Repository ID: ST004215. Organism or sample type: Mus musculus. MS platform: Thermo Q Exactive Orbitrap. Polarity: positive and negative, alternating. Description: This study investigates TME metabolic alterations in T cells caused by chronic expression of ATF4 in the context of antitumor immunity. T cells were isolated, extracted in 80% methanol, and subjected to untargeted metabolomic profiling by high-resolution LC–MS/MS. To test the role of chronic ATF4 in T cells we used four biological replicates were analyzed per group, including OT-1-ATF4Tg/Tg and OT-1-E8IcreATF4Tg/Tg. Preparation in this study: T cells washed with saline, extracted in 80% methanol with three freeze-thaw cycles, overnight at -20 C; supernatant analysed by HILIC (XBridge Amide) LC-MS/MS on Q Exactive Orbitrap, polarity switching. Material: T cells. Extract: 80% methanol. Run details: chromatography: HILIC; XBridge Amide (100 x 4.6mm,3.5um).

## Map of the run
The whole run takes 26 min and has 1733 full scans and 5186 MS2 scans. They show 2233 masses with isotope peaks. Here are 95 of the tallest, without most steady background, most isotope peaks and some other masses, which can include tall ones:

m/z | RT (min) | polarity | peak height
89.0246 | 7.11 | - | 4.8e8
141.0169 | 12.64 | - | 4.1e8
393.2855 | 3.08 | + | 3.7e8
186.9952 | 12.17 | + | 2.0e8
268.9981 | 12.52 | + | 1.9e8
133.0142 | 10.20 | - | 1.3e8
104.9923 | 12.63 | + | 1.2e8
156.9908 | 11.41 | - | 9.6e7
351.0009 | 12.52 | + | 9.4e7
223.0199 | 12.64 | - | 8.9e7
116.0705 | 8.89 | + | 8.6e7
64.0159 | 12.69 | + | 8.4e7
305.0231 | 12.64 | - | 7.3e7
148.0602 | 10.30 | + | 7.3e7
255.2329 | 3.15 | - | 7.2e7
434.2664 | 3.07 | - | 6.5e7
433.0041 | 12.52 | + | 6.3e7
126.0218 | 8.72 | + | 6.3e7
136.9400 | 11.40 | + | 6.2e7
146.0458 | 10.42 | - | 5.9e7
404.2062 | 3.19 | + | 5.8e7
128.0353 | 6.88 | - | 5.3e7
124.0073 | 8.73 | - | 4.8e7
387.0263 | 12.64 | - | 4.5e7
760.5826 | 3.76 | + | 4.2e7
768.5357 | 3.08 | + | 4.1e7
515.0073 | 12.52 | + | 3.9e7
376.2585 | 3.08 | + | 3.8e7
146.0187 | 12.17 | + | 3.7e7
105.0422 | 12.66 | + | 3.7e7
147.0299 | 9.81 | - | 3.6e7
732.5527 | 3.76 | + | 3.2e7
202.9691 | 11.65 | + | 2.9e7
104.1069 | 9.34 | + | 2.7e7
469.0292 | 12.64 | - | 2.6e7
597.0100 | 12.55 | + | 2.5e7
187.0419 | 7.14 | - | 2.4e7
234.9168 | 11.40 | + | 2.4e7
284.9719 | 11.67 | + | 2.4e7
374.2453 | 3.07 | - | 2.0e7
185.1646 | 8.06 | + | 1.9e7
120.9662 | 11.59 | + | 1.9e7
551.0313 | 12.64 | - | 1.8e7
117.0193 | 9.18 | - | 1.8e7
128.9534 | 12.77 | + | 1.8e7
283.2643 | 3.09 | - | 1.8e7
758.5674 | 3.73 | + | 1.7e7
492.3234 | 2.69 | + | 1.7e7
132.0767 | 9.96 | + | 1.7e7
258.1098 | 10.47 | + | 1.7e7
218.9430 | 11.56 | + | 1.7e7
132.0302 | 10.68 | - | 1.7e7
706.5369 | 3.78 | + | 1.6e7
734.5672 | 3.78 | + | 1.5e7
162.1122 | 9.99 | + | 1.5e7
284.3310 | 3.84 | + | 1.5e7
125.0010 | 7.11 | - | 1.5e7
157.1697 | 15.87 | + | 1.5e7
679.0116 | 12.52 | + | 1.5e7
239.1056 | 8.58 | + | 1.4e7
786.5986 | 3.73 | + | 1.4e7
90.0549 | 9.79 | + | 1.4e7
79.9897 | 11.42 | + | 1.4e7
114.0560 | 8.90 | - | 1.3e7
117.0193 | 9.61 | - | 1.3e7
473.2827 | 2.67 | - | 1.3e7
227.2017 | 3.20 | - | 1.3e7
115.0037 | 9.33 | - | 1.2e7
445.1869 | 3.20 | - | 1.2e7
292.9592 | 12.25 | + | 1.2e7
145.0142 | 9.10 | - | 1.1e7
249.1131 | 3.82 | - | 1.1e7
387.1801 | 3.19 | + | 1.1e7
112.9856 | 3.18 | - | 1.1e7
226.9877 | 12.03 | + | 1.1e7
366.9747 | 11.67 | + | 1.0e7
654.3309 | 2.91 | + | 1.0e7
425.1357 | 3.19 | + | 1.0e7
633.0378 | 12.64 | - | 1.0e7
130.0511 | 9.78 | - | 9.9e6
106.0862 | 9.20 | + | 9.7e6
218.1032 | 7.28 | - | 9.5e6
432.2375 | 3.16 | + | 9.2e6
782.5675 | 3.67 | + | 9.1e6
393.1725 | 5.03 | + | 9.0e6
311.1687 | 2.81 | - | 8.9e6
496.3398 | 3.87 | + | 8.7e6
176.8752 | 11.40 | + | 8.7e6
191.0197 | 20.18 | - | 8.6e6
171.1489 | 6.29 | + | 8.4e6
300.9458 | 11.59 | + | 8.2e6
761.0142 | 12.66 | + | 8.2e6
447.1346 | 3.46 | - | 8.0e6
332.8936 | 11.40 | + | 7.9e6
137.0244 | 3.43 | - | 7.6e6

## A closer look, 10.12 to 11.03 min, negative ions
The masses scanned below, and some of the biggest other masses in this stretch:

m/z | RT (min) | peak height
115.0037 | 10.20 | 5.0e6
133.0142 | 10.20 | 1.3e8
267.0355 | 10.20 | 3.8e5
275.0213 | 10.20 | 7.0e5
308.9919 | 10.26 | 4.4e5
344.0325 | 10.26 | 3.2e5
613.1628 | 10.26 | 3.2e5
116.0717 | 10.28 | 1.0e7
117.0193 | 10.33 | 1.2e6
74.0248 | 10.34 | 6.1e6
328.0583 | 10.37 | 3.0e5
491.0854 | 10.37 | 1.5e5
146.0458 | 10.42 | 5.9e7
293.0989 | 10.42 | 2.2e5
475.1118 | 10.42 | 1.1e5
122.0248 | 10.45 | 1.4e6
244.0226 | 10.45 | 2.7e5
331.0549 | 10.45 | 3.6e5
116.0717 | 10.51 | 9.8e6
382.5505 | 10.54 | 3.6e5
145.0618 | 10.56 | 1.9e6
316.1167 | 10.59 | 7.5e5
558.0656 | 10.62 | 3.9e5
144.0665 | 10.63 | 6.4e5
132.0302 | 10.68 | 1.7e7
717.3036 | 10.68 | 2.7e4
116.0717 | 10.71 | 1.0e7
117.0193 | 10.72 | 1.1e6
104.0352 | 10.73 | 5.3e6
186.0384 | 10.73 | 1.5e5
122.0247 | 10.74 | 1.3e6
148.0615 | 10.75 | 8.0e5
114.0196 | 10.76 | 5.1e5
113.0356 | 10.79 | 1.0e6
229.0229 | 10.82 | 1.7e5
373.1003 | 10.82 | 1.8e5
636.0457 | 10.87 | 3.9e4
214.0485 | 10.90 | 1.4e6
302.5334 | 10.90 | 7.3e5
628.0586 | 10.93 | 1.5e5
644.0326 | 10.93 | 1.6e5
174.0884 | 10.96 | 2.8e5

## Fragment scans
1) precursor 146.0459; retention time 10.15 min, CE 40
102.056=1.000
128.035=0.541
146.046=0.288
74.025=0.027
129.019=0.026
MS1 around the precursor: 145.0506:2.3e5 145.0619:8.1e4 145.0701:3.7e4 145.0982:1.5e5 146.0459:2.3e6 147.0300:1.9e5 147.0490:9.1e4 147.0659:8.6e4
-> Composition C5H8NO4-; not identified further.
Peak assignments: 146.046 C5H8NO4- (precursor); 128.035 C5H6NO3-; 102.056 C4H8NO2-

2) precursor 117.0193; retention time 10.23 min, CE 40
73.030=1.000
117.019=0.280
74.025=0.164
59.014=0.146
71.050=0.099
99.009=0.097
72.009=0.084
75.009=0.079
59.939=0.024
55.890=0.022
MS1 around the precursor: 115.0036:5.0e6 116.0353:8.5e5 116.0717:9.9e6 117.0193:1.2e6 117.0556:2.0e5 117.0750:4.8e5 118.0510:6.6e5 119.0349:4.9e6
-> Composition C4H5O4-; not identified further.
Peak assignments: 117.019 C4H5O4- (precursor); 99.009 C4H3O3-; 75.009 C2H3O3-; 73.030 C3H5O2-; 59.014 C2H3O2-

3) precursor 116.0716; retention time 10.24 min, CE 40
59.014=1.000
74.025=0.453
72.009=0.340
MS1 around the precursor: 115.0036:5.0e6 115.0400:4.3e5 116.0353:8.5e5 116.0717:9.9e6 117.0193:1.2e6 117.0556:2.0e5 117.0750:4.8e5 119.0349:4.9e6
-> Composition C5H10NO2-; not identified further.
Peak assignments: 74.025 C2H4NO2-; 72.009 C2H2NO2-; 59.014 C2H3O2-

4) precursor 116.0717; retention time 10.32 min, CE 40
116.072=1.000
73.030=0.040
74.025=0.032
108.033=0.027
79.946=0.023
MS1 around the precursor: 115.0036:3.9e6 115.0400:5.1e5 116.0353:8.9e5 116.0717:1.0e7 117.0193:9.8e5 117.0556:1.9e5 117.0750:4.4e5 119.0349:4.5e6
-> Composition C5H10NO2-; not identified further.
Peak assignments: 116.072 C5H10NO2- (precursor); 74.025 C2H4NO2-; 73.030 C3H5O2-

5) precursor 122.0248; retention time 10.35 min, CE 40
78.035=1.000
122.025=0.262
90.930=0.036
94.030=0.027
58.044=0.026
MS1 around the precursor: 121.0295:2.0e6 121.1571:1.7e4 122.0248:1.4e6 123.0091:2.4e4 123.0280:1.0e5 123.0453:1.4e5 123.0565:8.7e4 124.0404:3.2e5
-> C6H4NO2-; most likely C6H5NO2 as [M-H]-. No structure assigned.
Candidates for C6H5NO2 [M-H]-, with the chance of each: nicotinic acid, O=C(O)c1cccnc1: 0.18; Isonicotinic acid, O=C(O)c1ccncc1: 0.10; something else: 0.72
Peak assignments: 122.025 C6H4NO2- (precursor); 78.035 C5H4N-

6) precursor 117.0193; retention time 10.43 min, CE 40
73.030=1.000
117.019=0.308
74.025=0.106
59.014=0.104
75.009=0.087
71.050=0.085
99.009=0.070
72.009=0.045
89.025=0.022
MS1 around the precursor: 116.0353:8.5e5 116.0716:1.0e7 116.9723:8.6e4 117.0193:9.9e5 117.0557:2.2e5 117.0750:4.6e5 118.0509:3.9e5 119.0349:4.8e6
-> Composition C4H5O4-; not identified further.
Peak assignments: 117.019 C4H5O4- (precursor); 99.009 C4H3O3-; 75.009 C2H3O3-; 73.030 C3H5O2-; 59.014 C2H3O2-

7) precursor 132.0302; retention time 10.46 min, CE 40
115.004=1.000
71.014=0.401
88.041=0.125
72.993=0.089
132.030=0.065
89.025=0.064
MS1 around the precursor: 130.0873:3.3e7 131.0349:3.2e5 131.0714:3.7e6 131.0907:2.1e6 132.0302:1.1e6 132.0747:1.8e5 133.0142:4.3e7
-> [M-H]- of C4H7NO4: Aspartic acid, NC(CC(=O)O)C(=O)O.
Candidates for C4H7NO4 [M-H]-, with the chance of each: Aspartic acid, NC(CC(=O)O)C(=O)O: 0.95; something else: 0.05
Peak assignments: 132.030 C4H6NO4- (precursor); 115.004 C4H3O4-; 89.025 C3H5O3-; 88.041 C3H6NO2-; 72.993 C2HO3-; 71.014 C3H3O2-

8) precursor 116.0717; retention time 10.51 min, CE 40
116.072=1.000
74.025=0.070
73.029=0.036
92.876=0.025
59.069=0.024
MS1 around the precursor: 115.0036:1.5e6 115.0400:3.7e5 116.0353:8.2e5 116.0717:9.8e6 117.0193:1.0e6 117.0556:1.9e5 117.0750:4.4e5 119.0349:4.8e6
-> Composition C5H10NO2-; not identified further.
Peak assignments: 116.072 C5H10NO2- (precursor); 74.025 C2H4NO2-; 73.029 C3H5O2-

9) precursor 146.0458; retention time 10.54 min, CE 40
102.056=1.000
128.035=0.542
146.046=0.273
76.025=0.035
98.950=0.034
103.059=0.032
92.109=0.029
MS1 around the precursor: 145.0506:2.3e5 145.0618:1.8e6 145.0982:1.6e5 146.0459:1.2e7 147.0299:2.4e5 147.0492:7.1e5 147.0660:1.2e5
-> Composition C5H8NO4-; not identified further.
Peak assignments: 146.046 C5H8NO4- (precursor); 128.035 C5H6NO3-; 102.056 C4H8NO2-

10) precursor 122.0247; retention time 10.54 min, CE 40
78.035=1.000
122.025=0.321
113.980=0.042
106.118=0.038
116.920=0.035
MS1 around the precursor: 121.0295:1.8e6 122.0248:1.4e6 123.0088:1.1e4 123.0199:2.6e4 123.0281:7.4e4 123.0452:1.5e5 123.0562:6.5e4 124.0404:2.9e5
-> C6H4NO2-; most likely C6H5NO2 as [M-H]-. No structure assigned.
Candidates for C6H5NO2 [M-H]-, with the chance of each: nicotinic acid, O=C(O)c1cccnc1: 0.41; Isonicotinic acid, O=C(O)c1ccncc1: 0.13; 5-cyanopenta-2,4-dienoic acid, N#CC=CC=CC(=O)O: 0.04; something else: 0.42
Peak assignments: 122.025 C6H4NO2- (precursor); 78.035 C5H4N-

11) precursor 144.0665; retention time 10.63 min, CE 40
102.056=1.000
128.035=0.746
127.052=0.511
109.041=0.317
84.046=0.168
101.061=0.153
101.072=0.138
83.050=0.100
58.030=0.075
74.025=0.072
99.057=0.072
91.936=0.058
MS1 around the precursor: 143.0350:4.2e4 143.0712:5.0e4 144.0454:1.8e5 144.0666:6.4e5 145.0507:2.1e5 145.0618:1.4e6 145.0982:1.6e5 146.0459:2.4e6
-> Composition C6H10NO3-; not identified further.
Peak assignments: 128.035 C5H6NO3-; 102.056 C4H8NO2-; 101.061 C5H9O2-; 84.046 C4H6NO-; 83.050 C5H7O-; 74.025 C2H4NO2-; 58.030 C2H4NO-

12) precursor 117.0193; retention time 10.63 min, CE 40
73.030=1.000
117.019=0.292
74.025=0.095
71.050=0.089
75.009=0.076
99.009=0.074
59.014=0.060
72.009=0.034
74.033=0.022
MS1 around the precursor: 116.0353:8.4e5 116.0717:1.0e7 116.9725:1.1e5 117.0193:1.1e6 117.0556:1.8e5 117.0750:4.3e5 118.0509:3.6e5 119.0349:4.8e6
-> Composition C4H5O4-; not identified further.
Peak assignments: 117.019 C4H5O4- (precursor); 99.009 C4H3O3-; 75.009 C2H3O3-; 73.030 C3H5O2-; 59.014 C2H3O2-

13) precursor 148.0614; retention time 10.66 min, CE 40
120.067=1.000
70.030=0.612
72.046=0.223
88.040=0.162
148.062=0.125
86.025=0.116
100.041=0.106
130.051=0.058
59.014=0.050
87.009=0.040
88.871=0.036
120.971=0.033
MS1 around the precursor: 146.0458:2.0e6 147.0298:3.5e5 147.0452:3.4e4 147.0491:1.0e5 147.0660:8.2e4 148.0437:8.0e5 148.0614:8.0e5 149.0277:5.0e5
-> Composition C5H10NO4-; not identified further.
Peak assignments: 148.062 C5H10NO4- (precursor); 130.051 C5H8NO3-; 120.067 C4H10NO3-; 100.041 C4H6NO2-; 88.040 C3H6NO2-; 87.009 C3H3O3-; 86.025 C3H4NO2-; 72.046 C3H6NO-; 70.030 C3H4NO-; 59.014 C2H3O2-

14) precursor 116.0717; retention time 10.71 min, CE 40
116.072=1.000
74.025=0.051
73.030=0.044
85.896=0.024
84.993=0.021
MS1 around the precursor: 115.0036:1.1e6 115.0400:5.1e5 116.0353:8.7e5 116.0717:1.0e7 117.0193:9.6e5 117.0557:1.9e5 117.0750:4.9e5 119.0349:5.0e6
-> Composition C5H10NO2-; not identified further.
Peak assignments: 116.072 C5H10NO2- (precursor); 74.025 C2H4NO2-; 73.030 C3H5O2-

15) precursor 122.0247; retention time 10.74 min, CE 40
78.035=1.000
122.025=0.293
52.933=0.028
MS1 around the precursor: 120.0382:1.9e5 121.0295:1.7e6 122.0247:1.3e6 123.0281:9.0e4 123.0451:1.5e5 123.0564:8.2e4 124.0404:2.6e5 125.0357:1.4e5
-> C6H4NO2-; most likely C6H5NO2 as [M-H]-. No structure assigned. A better scan would help confirm this.
Candidates for C6H5NO2 [M-H]-, with the chance of each: nicotinic acid, O=C(O)c1cccnc1: 0.37; Isonicotinic acid, O=C(O)c1ccncc1: 0.07; something else: 0.56
Peak assignments: 122.025 C6H4NO2- (precursor); 78.035 C5H4N-

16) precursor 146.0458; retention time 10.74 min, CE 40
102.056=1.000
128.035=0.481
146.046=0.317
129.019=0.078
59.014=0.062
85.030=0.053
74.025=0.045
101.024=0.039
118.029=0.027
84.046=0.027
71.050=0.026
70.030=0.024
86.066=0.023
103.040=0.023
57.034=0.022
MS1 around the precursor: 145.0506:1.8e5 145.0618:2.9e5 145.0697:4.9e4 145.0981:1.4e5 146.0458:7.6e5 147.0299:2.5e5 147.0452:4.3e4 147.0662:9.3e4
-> Composition C5H8NO4-; not identified further. Likely class: Carboxylic acids and derivatives.
Peak assignments: 146.046 C5H8NO4- (precursor); 129.019 C5H5O4-; 128.035 C5H6NO3-; 102.056 C4H8NO2-; 85.030 C4H5O2-; 74.025 C2H4NO2-; 59.014 C2H3O2-

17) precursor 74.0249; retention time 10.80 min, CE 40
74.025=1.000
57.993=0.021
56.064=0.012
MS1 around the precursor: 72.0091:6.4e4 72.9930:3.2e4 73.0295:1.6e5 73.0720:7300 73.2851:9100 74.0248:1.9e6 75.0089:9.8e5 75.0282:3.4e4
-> Ion formula probably C2H4NO2-. Likely class: Carboxylic acids and derivatives. A better scan would help confirm this.
Candidates for C2H5NO2 [M-H]-, with the chance of each: Acetohydroxamic acid, CC(=O)NO: 0.31; something else: 0.69
Peak assignments: 74.025 C2H4NO2- (precursor); 57.993 CNO2-

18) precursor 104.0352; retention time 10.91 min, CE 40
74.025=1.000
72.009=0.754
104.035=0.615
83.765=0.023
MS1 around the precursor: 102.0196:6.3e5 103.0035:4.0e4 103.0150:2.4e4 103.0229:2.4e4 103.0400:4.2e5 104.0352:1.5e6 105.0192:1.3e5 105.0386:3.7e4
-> [M-H]- of C3H7NO3, probably SERINE, NC(CO)C(=O)O.
Candidates for C3H7NO3 [M-H]-, with the chance of each: SERINE, NC(CO)C(=O)O: 0.89; something else: 0.11
Peak assignments: 104.035 C3H6NO3- (precursor); 74.025 C2H4NO2- glycinate; 72.009 C2H2NO2-

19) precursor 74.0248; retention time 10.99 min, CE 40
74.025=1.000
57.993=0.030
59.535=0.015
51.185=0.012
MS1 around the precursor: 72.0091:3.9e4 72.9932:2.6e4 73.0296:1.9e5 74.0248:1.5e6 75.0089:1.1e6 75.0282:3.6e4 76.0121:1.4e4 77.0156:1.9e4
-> Ion formula probably C2H4NO2-. A better scan would help confirm this.
Candidates for C2H5NO2 [M-H]-, with the chance of each: Acetohydroxamic acid, CC(=O)NO: 0.31; something else: 0.69
Peak assignments: 74.025 C2H4NO2- (precursor); 57.993 CNO2-

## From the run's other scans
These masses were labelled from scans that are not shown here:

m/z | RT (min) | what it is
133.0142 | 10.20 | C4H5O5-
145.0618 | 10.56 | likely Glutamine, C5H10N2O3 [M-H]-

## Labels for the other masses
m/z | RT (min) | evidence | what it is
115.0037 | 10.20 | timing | probably [M-H-H2O]- of the molecule that gives 133.0142 (C4H6O5)
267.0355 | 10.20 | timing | probably [2M-H]- of the molecule that gives 133.0142 (C4H6O5)
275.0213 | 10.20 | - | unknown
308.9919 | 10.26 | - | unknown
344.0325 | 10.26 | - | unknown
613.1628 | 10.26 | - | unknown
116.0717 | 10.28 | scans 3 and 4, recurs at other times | C5H10NO2- (perhaps background, or a peak's tail)
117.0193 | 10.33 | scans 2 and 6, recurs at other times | C4H5O4- (perhaps background, or a peak's tail)
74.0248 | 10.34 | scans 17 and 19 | tentatively C2H4NO2-
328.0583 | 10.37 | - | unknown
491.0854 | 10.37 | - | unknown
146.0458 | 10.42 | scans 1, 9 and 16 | C5H8NO4-
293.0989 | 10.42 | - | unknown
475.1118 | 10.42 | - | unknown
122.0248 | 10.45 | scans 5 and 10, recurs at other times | probably C6H5NO2 [M-H]- (perhaps background, or a peak's tail)
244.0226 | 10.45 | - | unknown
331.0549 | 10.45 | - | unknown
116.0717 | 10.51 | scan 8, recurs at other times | C5H10NO2- (perhaps background, or a peak's tail)
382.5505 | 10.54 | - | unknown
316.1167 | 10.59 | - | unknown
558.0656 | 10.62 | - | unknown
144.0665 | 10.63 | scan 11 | C6H10NO3-
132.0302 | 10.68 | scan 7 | Aspartic acid, C4H7NO4 [M-H]-
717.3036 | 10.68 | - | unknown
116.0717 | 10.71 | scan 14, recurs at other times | C5H10NO2- (perhaps background, or a peak's tail)
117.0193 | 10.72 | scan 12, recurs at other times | C4H5O4- (perhaps background, or a peak's tail)
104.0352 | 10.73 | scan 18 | likely SERINE, C3H7NO3 [M-H]-
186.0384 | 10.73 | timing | probably [M-H+CH3COONa]- of the molecule that gives 104.0352 (likely SERINE)
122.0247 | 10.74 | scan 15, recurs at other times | probably C6H5NO2 [M-H]- (perhaps background, or a peak's tail)
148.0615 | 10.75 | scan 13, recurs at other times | C5H10NO4- (perhaps background, or a peak's tail)
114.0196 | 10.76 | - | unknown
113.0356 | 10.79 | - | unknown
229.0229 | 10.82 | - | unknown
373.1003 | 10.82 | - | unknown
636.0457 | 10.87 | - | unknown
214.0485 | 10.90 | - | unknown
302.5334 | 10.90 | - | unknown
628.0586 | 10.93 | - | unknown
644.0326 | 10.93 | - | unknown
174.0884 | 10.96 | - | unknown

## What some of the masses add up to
- At 10.20 min, 3 masses probably come from one molecule, C4H6O5: 133.0142 [M-H]-, 115.0037 [M-H-H2O]- and 267.0355 [2M-H]-.
- At 10.73 min, 2 masses probably come from one molecule, likely SERINE (C3H7NO3): 104.0352 [M-H]- and 186.0384 [M-H+CH3COONa]-.